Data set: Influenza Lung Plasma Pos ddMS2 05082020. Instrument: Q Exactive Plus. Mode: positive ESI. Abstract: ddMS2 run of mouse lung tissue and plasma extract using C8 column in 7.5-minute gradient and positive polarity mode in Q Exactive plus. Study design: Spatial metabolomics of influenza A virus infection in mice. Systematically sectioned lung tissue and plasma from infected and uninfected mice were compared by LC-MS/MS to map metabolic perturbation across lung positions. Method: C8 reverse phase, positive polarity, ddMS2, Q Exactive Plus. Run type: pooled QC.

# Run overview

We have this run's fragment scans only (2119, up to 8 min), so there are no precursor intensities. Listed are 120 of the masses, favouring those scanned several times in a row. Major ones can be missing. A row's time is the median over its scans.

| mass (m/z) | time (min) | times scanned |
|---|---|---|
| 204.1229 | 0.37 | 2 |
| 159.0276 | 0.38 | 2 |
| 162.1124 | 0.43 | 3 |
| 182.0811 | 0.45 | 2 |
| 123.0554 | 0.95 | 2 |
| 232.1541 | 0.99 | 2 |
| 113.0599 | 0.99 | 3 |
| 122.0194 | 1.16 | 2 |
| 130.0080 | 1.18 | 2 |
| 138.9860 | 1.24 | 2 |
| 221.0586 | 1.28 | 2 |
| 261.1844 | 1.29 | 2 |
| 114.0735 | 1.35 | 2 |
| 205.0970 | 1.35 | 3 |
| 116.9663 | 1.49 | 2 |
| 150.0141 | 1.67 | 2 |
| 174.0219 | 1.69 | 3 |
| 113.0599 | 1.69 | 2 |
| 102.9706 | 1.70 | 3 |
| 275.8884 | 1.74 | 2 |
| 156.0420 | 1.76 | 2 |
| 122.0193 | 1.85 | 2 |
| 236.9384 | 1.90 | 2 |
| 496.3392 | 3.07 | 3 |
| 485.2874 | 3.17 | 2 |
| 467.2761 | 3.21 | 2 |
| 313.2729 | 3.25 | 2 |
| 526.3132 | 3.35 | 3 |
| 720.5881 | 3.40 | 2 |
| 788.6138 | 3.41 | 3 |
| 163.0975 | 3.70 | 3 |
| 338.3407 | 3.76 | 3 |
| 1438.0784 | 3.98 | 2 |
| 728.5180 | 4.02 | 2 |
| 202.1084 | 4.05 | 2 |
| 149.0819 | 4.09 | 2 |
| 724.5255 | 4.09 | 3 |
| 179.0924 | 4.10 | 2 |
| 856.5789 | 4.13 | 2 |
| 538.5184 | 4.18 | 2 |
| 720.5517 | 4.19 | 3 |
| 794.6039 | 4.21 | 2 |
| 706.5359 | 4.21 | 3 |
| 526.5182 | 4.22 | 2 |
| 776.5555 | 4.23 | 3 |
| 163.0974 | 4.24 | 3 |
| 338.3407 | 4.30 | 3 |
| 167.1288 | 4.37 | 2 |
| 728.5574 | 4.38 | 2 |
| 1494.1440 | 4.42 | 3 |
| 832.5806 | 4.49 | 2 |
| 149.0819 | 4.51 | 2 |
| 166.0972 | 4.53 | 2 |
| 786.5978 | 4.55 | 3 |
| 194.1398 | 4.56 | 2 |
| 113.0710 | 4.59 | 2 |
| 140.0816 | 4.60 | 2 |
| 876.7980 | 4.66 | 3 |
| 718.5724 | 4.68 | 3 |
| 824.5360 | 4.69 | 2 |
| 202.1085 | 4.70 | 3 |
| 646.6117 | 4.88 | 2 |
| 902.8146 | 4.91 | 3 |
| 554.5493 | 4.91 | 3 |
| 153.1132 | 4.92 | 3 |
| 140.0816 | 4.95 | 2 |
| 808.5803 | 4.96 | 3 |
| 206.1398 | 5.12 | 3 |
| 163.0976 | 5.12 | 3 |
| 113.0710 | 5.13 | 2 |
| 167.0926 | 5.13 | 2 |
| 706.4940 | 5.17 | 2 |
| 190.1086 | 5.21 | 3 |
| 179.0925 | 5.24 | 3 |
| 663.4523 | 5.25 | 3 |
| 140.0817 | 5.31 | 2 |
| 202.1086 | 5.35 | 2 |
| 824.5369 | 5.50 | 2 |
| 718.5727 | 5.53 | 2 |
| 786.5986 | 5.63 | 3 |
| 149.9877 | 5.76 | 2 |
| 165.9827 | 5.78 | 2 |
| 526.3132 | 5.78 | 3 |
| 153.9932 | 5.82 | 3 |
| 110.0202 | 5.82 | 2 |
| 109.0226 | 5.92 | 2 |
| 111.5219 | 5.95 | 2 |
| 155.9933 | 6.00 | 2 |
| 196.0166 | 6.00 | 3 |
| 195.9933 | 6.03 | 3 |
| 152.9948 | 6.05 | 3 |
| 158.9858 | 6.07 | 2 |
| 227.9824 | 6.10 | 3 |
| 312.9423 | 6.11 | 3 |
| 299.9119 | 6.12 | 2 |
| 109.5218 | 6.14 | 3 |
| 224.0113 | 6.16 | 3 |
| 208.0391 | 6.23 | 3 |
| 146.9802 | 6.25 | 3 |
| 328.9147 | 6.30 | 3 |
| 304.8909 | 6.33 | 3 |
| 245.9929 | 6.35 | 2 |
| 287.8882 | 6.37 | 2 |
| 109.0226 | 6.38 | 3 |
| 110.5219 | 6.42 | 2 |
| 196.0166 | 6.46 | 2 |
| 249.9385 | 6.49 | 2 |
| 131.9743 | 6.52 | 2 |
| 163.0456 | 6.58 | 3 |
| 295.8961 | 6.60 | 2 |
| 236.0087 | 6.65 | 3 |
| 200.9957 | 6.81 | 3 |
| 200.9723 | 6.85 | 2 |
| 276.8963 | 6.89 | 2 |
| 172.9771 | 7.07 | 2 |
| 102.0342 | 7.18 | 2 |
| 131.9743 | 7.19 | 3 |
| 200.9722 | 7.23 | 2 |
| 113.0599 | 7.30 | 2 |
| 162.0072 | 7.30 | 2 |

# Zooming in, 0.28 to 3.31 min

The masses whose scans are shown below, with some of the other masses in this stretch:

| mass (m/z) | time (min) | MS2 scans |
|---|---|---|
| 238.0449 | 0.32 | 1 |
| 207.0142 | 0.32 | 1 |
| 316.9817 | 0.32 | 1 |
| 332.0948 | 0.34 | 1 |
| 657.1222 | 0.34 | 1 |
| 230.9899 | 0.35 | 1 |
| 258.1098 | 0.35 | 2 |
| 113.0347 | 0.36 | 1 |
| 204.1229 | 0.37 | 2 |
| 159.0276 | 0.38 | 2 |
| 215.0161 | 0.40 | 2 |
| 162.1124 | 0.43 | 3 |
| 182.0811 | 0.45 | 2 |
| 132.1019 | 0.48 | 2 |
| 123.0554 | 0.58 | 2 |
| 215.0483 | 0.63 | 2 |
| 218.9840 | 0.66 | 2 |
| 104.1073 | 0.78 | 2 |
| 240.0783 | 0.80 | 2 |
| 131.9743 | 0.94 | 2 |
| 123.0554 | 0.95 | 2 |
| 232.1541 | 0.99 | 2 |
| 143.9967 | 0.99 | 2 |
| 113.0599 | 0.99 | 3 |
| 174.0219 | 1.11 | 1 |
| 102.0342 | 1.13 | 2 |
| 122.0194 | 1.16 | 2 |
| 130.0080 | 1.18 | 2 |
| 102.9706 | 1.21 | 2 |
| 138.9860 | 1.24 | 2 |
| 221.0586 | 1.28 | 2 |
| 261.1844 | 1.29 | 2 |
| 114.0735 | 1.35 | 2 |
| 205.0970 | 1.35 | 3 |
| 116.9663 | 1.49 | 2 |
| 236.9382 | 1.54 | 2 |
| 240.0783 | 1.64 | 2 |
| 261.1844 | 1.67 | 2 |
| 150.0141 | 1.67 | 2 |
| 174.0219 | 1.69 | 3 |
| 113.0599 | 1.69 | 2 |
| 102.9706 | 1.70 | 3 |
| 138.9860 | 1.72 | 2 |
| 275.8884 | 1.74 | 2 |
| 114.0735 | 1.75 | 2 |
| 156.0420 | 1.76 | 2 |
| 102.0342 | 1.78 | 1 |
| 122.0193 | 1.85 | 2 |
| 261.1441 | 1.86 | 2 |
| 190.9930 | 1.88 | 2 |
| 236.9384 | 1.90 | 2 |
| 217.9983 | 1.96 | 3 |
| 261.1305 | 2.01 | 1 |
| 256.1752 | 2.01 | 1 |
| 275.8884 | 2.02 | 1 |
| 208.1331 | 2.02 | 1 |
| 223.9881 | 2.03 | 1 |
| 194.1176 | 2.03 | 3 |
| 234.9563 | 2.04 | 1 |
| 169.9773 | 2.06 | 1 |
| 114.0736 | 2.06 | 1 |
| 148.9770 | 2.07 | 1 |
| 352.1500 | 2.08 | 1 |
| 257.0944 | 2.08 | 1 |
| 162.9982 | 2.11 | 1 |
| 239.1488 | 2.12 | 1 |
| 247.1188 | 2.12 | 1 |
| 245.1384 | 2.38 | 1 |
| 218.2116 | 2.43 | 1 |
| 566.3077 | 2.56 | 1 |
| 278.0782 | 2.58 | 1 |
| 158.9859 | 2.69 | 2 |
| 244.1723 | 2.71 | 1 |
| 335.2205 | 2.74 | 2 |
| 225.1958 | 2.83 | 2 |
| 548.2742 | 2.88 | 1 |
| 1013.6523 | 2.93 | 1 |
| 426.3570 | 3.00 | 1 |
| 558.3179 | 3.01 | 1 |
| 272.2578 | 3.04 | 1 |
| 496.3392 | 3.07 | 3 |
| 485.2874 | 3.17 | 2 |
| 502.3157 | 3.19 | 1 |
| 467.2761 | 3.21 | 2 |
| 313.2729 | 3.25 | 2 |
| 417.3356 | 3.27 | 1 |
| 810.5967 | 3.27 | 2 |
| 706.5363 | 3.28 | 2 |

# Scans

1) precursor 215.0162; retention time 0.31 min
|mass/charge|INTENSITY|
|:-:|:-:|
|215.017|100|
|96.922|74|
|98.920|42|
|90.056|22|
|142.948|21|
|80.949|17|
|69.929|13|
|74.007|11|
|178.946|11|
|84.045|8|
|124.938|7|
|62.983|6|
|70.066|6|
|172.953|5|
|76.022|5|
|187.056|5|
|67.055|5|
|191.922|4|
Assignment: Ion formula probably C6H8NaO7+. A better scan would help confirm this. Much of the strong signal is not assigned to this ion.

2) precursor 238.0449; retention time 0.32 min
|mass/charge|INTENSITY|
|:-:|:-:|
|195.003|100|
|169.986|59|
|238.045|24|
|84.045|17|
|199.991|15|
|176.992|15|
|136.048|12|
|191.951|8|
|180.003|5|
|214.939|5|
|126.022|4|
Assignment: Tentatively glycerol-3-phosphoethanolamine, NCCOP(=O)(O)OCC(O)CO (C5H14NO6P, [M+Na]+). (p = 0.56).
Structure candidates for C5H14NO6P [M+Na]+, most likely first: glycerol-3-phosphoethanolamine, NCCOP(=O)(O)OCC(O)CO (0.56); other (0.44)
Assigned peaks: 84.045 = C4H6NO+; 176.992 = C3H7NaO5P+ loss of C2H7NO; 180.003 = C2H8NNaO5P+ loss of C3H6O; 195.003 = C3H9NaO6P+ loss of C2H5N; 238.045 = C5H14NNaO6P+ (precursor)

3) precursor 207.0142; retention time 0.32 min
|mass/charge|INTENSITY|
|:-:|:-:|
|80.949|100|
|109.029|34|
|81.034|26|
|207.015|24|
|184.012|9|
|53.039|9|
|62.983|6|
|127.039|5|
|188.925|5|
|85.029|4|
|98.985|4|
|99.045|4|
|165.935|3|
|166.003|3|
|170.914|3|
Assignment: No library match. No formula scored well.

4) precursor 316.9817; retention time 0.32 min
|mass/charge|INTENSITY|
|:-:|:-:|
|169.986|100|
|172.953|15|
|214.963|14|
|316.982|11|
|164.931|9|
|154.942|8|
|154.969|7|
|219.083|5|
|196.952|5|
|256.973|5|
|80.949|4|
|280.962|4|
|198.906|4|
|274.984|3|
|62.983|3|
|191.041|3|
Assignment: Likely inorganic or metal-containing ion. (p = 0.80)

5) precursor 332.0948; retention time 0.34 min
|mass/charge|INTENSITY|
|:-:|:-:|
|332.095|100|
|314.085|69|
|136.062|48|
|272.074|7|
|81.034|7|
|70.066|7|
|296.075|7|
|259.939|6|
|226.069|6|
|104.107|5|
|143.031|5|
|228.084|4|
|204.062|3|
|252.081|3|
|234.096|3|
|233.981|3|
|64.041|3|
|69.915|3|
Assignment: [M+Na]+ of C11H19NO9; probably N-acetylneuraminate, CC(=O)NC1C(O)CC(O)(C(=O)O)OC1C(O)C(O)CO or a near isomer. (p = 0.78).
Structure candidates for C11H19NO9 [M+Na]+, most likely first: N-acetylneuraminate, CC(=O)NC1C(O)CC(O)(C(=O)O)OC1C(O)C(O)CO (0.34); CC(=O)N(O)C1C(O)CC(O)(C(=O)O)OC1CC(O)CO (0.09); Aceneuramic acid, CC(=O)NC(C(O)CC(=O)C(=O)O)C(O)C(O)C(O)CO (0.07); CC(=O)NC1CC(O)(C(=O)O)OC(C(O)C(O)CO)C1O (0.05); CC(=O)NC1C(O)CC(O)(C(=O)O)OC(CO)C(O)C1O (0.05); other (0.40)
Assigned peaks: 70.066 = C4H8N+; 81.034 = C5H5O+; 104.107 = C5H14NO+; 143.031 = C4H8NaO4+; 226.069 = C8H13NNaO5+; 234.096 = C7H17NNaO6+ loss of C4H2O3; 272.074 = C9H15NNaO7+ loss of C2H4O2; 314.085 = C11H17NNaO8+ loss of H2O; 332.095 = C11H19NNaO9+ (precursor)

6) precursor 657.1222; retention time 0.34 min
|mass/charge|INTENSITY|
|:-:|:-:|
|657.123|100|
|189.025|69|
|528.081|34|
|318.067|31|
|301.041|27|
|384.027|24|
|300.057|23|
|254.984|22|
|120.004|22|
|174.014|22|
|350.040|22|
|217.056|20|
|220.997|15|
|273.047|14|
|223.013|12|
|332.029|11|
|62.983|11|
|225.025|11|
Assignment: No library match. Formula candidates: C26H29N2O16S+, score 0.21. Neutral losses: C5H7NO3 to 528.081.

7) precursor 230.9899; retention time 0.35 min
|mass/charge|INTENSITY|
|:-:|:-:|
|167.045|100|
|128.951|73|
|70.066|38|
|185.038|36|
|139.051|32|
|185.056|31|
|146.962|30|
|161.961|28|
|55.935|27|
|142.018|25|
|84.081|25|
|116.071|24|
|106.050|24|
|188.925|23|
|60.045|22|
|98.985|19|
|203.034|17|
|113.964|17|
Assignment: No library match. No formula scored well.

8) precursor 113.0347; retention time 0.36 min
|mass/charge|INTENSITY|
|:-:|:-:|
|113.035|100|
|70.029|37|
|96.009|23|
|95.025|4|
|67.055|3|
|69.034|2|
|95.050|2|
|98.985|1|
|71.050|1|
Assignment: [M+H]+ of C4H4N2O2, probably Uracil, O=c1cc[nH]c(=O)[nH]1. (p = 0.80). Likely class: Diazines.
Structure candidates for C4H4N2O2 [M+H]+, most likely first: Uracil, O=c1cc[nH]c(=O)[nH]1 (0.80); other (0.20)
Assigned peaks: 70.029 = C3H4NO+ loss of HNCO; 95.025 = C4H3N2O+ loss of H2O; 96.009 = C4H2NO2+ loss of NH3; 113.035 = C4H5N2O2+ (precursor)

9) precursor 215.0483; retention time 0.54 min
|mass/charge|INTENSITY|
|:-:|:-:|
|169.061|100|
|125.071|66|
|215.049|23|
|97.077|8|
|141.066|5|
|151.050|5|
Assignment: Ion formula probably C8H11N2O3S+. (p = 0.80).
Assigned peaks: 97.077 = C5H9N2+; 125.071 = C6H9N2O+ loss of C2H2O2S; 141.066 = C6H9N2O2+ loss of C2H2OS; 151.050 = C7H7N2O2+ loss of CH4OS; 169.061 = C7H9N2O3+ loss of CH2S; 215.049 = C8H11N2O3S+ (precursor)

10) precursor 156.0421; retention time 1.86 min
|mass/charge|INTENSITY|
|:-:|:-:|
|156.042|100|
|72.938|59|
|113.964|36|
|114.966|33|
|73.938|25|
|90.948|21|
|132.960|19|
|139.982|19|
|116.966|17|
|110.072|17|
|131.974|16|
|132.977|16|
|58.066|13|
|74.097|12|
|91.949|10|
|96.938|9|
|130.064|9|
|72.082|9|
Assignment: Ion formula probably C3H11NO4P+. The call may need more than this one scan. Much of the strong signal is not assigned to this ion.

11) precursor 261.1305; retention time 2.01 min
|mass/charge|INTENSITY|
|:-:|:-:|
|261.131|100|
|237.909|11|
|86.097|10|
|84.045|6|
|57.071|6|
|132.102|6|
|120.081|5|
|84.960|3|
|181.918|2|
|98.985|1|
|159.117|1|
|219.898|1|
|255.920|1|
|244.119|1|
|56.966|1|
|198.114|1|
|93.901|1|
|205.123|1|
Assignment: Likely inorganic or metal-containing ion. A better scan would help confirm this. (p = 0.78)

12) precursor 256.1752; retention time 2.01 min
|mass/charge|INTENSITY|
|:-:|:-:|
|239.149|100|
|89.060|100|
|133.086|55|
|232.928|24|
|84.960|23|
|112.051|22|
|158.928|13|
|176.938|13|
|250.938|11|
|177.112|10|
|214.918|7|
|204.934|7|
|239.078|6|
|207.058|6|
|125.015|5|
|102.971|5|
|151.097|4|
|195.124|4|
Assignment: [M+NH4]+ of C10H22O6, probably pentaethylene glycol, OCCOCCOCCOCCOCCO. (p = 0.74).
Structure candidates for C10H22O6 [M+NH4]+, most likely first: pentaethylene glycol, OCCOCCOCCOCCOCCO (0.74); other (0.26)
Assigned peaks: 89.060 = C4H9O2+ from *CCOCCO; 133.086 = C6H13O3+ from *CCOCCOCCO; 151.097 = C6H15O4+ from *OCCOCCOCCO; 177.112 = C8H17O4+ from *CCOCCOCCOCCO; 239.149 = C10H23O6+ loss of NH3

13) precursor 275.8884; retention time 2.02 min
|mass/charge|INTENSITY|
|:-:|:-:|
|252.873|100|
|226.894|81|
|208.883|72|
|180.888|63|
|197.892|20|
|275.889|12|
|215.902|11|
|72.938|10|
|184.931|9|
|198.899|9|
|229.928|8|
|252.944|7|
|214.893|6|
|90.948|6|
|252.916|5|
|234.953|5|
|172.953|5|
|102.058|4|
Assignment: Likely inorganic or metal-containing ion. (p = 0.80)

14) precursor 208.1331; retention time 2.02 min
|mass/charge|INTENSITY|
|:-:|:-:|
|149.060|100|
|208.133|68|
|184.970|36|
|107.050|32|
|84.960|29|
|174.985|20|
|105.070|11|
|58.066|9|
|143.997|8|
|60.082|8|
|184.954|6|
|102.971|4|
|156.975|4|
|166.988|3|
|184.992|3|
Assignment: Ion formula C12H18NO2+; adduct and structure open. A better scan would help confirm this. (p = 0.95).
Assigned peaks: 58.066 = C3H8N+; 60.082 = C3H10N+; 105.070 = C8H9+; 107.050 = C7H7O+; 149.060 = C9H9O2+ loss of C3H9N; 208.133 = C12H18NO2+ (precursor)

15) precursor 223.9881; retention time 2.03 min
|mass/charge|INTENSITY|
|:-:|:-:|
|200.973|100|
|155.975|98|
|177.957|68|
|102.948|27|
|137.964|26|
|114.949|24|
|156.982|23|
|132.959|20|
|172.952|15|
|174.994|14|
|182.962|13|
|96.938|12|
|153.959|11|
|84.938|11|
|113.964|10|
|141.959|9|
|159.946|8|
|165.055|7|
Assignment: Likely inorganic or metal-containing ion. (p = 0.80)

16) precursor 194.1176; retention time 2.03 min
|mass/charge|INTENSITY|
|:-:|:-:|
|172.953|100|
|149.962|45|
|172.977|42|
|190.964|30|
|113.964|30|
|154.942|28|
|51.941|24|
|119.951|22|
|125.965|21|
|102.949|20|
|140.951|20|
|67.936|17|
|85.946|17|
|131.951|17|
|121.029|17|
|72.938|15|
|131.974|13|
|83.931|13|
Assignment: Ion formula probably C11H16NO2+. A better scan would help confirm this. Much of the strong signal is not assigned to this ion.

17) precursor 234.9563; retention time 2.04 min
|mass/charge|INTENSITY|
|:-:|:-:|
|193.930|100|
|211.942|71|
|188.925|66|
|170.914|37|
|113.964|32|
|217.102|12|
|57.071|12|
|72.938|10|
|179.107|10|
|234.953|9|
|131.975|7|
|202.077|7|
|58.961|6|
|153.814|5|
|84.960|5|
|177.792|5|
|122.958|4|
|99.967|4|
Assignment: Likely inorganic or metal-containing ion. (p = 0.80)

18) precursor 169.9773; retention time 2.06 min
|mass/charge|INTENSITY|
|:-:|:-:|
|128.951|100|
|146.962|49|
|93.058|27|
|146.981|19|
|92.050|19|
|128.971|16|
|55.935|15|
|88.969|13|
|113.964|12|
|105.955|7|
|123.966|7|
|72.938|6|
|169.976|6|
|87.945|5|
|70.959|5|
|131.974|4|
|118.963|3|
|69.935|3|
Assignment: Likely inorganic or metal-containing ion. (p = 0.80)

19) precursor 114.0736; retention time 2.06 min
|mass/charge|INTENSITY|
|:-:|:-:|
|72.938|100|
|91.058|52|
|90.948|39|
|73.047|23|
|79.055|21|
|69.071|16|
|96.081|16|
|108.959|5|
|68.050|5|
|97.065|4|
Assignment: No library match. No formula scored well.

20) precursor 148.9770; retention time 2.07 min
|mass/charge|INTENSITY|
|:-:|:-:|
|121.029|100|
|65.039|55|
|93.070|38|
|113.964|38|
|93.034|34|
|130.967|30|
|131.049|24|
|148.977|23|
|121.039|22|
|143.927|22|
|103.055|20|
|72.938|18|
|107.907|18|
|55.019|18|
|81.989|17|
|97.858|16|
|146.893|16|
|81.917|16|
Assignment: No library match. No formula scored well. Neutral losses: H2O to 130.967.

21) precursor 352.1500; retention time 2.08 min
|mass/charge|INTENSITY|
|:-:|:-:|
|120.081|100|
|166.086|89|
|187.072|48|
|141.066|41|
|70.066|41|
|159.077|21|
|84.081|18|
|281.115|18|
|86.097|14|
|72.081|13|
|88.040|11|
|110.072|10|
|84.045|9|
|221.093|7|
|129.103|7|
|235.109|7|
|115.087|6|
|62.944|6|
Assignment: Tentatively Ala-Asp-Phe, CC(N)C(=O)NC(CC(=O)O)C(=O)NC(Cc1ccccc1)C(=O)O or a related isomer (C16H21N3O6, [M+H]+). (p = 0.67).
Assigned peaks: 70.066 = C4H8N+; 72.081 = C4H10N+; 84.045 = C4H6NO+; 84.081 = C5H10N+; 86.097 = C5H12N+; 88.040 = C3H6NO2+; 110.072 = C5H8N3+; 115.087 = C5H11N2O+; 120.081 = C8H10N+; 129.103 = C6H13N2O+; 141.066 = C6H9N2O2+; 159.077 = C6H11N2O3+; 166.086 = C9H12NO2+; 187.072 = C7H11N2O4+; 221.093 = C11H13N2O3+; 235.109 = C12H15N2O3+; 281.115 = C13H17N2O5+ loss of C3H5NO

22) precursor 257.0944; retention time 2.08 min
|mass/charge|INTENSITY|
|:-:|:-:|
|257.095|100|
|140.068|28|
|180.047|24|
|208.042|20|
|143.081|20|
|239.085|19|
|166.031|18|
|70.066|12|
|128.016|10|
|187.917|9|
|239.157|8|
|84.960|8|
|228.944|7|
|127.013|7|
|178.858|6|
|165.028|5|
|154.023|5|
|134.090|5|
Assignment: Ion formula probably C11H17N2O3S+.

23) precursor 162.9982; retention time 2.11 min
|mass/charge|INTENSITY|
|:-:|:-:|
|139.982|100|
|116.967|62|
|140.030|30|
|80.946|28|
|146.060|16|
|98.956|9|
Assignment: Likely inorganic or metal-containing ion. A better scan would help confirm this. (p = 0.78)

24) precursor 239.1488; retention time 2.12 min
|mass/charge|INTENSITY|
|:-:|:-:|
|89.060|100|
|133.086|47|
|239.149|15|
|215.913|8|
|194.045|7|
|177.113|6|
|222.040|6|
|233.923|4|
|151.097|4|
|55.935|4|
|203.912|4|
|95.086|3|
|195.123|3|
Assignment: Ion formula C10H23O6+; adduct and structure open. (p = 1.00). Likely class: Organooxygen compounds. May be an in-source fragment.
Assigned peaks: 89.060 = C4H9O2+; 133.086 = C6H13O3+; 151.097 = C6H15O4+ loss of C4H8O2; 177.113 = C8H17O4+ loss of C2H6O2; 239.149 = C10H23O6+ (precursor)

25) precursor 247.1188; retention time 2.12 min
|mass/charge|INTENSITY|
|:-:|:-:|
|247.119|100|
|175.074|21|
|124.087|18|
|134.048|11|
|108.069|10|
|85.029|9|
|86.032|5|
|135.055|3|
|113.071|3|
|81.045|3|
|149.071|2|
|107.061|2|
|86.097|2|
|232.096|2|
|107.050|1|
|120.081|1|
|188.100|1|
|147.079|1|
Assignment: Tentatively 4-N-(2,6-dimethoxypyrimidin-4-yl)benzene-1,4-diamine, COc1cc(Nc2ccc(N)cc2)nc(OC)n1 (C12H14N4O2, [M+H]+). A better scan would help confirm this. (p = 0.51).
Structure candidates for C12H14N4O2 [M+H]+, most likely first: 4-N-(2,6-dimethoxypyrimidin-4-yl)benzene-1,4-diamine, COc1cc(Nc2ccc(N)cc2)nc(OC)n1 (0.51); other (0.49)
Assigned peaks: 81.045 = C4H5N2+; 85.029 = C4H5O2+; 107.050 = C7H7O+; 107.061 = C6H7N2+; 108.069 = C6H8N2+•; 113.071 = C5H9N2O+; 120.081 = C8H10N+; 124.087 = C6H10N3+; 134.048 = C7H6N2O+•; 135.055 = C7H7N2O+; 149.071 = C8H9N2O+ loss of C4H6N2O; 175.074 = C9H9N3O+•; 247.119 = C12H15N4O2+ (precursor)

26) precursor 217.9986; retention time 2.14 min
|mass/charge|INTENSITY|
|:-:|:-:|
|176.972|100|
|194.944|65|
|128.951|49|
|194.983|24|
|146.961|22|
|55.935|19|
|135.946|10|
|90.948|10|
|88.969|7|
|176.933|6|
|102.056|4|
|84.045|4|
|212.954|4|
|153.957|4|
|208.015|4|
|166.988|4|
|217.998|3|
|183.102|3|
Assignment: Likely inorganic or metal-containing ion. (p = 0.80)

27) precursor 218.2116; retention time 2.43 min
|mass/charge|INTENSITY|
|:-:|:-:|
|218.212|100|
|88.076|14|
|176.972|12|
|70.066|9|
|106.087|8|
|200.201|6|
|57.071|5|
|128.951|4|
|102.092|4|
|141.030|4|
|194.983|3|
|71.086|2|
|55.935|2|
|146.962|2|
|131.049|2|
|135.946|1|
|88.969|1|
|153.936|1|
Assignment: Ion formula C12H28NO2+; adduct and structure open. (p = 1.00). Likely class: Fatty Acyls.
Assigned peaks: 57.071 = C4H9+; 71.086 = C5H11+; 200.201 = C12H26NO+ loss of H2O; 218.212 = C12H28NO2+ (precursor)

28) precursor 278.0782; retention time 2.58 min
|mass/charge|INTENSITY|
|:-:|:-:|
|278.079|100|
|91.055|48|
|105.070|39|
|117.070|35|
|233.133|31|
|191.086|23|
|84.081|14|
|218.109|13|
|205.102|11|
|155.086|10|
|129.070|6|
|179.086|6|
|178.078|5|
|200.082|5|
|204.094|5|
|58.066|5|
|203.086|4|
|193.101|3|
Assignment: Ion formula C15H13NNaO3+; adduct and structure open. Another ion of the same compound would help confirm this. (p = 0.96).
Assigned peaks: 58.066 = C3H8N+; 91.055 = C7H7+; 105.070 = C8H9+; 117.070 = C9H9+; 129.070 = C10H9+; 155.086 = C12H11+; 178.078 = C14H10+•; 179.086 = C14H11+ loss of CH2NNaO3; 191.086 = C15H11+ loss of H2NNaO3; 278.079 = C15H13NNaO3+ (precursor)

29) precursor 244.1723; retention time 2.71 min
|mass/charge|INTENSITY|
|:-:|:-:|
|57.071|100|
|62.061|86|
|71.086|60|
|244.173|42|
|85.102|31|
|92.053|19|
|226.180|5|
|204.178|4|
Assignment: Formula C13H25NOS ([M+H]+), rings plus double bonds: 2. No structure assigned.
Assigned peaks: 57.071 = C4H9+; 62.061 = C2H8NO+; 71.086 = C5H11+; 85.102 = C6H13+; 92.053 = C3H10NS+; 244.173 = C13H26NOS+ (precursor)

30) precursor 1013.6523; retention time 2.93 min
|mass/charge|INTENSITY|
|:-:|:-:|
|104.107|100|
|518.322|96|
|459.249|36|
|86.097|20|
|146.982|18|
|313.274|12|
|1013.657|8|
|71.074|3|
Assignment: Ion formula C48H100N2NaO14P2+; adduct and structure open. (p = 0.99). Likely class: Glycerophospholipids.
Assigned peaks: 86.097 = C5H12N+; 104.107 = C5H14NO+; 146.982 = C2H5NaO4P+; 313.274 = C19H37O3+; 1013.657 = C48H100N2NaO14P2+ (precursor)

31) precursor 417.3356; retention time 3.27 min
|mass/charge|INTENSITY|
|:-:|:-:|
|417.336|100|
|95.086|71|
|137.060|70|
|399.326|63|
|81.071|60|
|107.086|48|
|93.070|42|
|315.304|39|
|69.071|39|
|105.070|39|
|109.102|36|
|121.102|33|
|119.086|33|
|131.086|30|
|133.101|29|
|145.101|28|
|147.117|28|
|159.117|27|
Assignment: Ion formula C27H45O3+; adduct and structure open. (p = 1.00).
Assigned peaks: 69.071 = C5H9+; 81.071 = C6H9+; 93.070 = C7H9+; 95.086 = C7H11+; 105.070 = C8H9+; 107.086 = C8H11+; 109.102 = C8H13+; 119.086 = C9H11+; 121.102 = C9H13+; 131.086 = C10H11+; 133.101 = C10H13+; 137.060 = C8H9O2+; 145.101 = C11H13+; 147.117 = C11H15+; 159.117 = C12H15+; 315.304 = C23H39+; 399.326 = C27H43O2+ loss of H2O; 417.336 = C27H45O3+ (precursor)

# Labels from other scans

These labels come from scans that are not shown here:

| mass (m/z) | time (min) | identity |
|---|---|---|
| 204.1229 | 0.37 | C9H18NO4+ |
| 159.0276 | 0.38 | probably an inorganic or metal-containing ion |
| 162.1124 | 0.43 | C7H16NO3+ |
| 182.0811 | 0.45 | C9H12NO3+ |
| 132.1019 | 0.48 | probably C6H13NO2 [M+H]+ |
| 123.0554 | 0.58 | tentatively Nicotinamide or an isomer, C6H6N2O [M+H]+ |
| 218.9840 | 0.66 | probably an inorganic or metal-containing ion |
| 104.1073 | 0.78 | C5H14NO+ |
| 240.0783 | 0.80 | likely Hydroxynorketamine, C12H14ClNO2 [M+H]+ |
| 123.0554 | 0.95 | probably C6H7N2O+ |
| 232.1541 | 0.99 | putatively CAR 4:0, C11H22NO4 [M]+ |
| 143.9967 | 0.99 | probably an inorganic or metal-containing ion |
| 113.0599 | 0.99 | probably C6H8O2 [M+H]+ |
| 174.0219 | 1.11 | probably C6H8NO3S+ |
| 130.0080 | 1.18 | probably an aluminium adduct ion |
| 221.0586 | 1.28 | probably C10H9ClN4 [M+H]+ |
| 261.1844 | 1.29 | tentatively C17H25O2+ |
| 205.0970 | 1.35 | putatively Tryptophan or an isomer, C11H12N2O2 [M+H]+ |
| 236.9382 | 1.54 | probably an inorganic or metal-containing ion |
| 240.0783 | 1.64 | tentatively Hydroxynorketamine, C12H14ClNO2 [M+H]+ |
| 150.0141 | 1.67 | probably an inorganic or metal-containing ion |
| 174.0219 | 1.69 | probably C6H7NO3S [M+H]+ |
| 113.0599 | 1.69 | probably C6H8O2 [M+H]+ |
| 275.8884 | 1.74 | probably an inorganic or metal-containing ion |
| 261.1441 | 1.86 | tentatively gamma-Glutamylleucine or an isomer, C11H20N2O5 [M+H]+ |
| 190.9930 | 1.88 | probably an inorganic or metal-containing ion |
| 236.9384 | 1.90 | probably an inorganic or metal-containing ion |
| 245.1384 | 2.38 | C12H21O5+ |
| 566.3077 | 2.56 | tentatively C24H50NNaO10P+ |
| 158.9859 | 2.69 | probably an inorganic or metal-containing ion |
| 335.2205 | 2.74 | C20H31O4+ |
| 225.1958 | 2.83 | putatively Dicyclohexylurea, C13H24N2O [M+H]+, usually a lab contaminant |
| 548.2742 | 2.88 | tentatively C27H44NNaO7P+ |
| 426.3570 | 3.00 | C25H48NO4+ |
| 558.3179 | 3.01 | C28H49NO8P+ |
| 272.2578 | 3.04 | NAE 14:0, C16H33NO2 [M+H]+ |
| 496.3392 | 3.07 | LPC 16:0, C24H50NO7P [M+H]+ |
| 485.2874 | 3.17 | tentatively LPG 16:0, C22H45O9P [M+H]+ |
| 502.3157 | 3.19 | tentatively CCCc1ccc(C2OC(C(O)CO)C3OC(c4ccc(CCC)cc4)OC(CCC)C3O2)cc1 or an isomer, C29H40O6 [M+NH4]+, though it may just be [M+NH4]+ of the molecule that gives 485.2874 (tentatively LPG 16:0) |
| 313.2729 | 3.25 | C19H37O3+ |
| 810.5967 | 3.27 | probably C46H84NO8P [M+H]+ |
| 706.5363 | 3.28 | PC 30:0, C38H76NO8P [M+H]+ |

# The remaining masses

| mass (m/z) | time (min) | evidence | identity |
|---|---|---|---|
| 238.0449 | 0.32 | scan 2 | tentatively glycerol-3-phosphoethanolamine, C5H14NO6P [M+Na]+ |
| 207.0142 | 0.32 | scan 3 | unlabelled |
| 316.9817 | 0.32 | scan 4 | probably an inorganic or metal-containing ion |
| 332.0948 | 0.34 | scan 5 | likely N-acetylneuraminate or an isomer, C11H19NO9 [M+Na]+ |
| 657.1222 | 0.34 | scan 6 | unlabelled |
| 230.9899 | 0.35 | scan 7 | unlabelled |
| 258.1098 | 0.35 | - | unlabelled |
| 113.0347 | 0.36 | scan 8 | likely Uracil, C4H4N2O2 [M+H]+ |
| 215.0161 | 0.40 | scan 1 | tentatively C6H8NaO7+ (the spectrum may be mixed) |
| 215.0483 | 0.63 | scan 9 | tentatively C8H11N2O3S+ |
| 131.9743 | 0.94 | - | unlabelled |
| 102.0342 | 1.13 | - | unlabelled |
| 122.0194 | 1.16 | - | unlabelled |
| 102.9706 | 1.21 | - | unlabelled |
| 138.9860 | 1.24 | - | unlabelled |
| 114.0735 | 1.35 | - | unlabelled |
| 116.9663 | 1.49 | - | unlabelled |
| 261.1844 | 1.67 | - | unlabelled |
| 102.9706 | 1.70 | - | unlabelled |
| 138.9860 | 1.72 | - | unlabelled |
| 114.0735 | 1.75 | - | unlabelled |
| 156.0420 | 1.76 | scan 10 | tentatively C3H11NO4P+ (the spectrum may be mixed) |
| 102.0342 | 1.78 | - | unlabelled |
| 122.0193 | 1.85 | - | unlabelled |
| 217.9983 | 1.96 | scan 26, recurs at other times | probably an inorganic or metal-containing ion (perhaps background, or a peak's tail) |
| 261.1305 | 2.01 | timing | probably [M+Na]+ of the molecule that gives 256.1752 (likely pentaethylene glycol), usually a lab contaminant |
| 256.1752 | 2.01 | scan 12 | likely pentaethylene glycol, C10H22O6 [M+NH4]+, usually a lab contaminant |
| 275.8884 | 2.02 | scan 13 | probably an inorganic or metal-containing ion |
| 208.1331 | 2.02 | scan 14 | probably C12H18NO2+ |
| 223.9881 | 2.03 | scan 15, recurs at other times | probably an inorganic or metal-containing ion (perhaps background, or a peak's tail) |
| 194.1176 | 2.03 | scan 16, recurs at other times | tentatively C11H16NO2+ (the spectrum may be mixed) (perhaps background, or a peak's tail) |
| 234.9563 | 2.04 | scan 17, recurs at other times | probably an inorganic or metal-containing ion (perhaps background, or a peak's tail) |
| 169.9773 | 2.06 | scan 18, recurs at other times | probably an inorganic or metal-containing ion (perhaps background, or a peak's tail) |
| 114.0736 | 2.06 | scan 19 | unlabelled |
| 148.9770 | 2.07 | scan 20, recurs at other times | unlabelled (perhaps background, or a peak's tail) |
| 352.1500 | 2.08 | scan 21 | tentatively Ala-Asp-Phe or an isomer, C16H21N3O6 [M+H]+ |
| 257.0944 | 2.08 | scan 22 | tentatively C11H17N2O3S+ |
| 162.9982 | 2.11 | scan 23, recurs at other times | probably an inorganic or metal-containing ion (perhaps background, or a peak's tail) |
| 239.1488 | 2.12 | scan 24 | C10H23O6+ |
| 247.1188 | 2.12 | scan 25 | tentatively 4-N-(2,6-dimethoxypyrimidin-4-yl)benzene-1,4-diamine, C12H14N4O2 [M+H]+ |
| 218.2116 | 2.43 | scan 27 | C12H28NO2+ |
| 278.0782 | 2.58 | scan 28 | probably C15H13NNaO3+ |
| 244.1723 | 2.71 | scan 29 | probably C13H25NOS [M+H]+ |
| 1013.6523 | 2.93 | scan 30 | C48H100N2NaO14P2+ |
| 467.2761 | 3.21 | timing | probably [M+H-H2O]+ of the molecule that gives 485.2874 (tentatively LPG 16:0) |
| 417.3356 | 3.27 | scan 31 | C27H45O3+ |

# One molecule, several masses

- At 2.01 min, 2 masses probably come from one molecule, likely pentaethylene glycol (C10H22O6), usually a lab contaminant: 256.1752 [M+NH4]+ and 261.1305 [M+Na]+.
- At 3.17 min, 2 masses probably come from one molecule, tentatively LPG 16:0 (C22H45O9P): 485.2874 [M+H]+ and 467.2761 [M+H-H2O]+.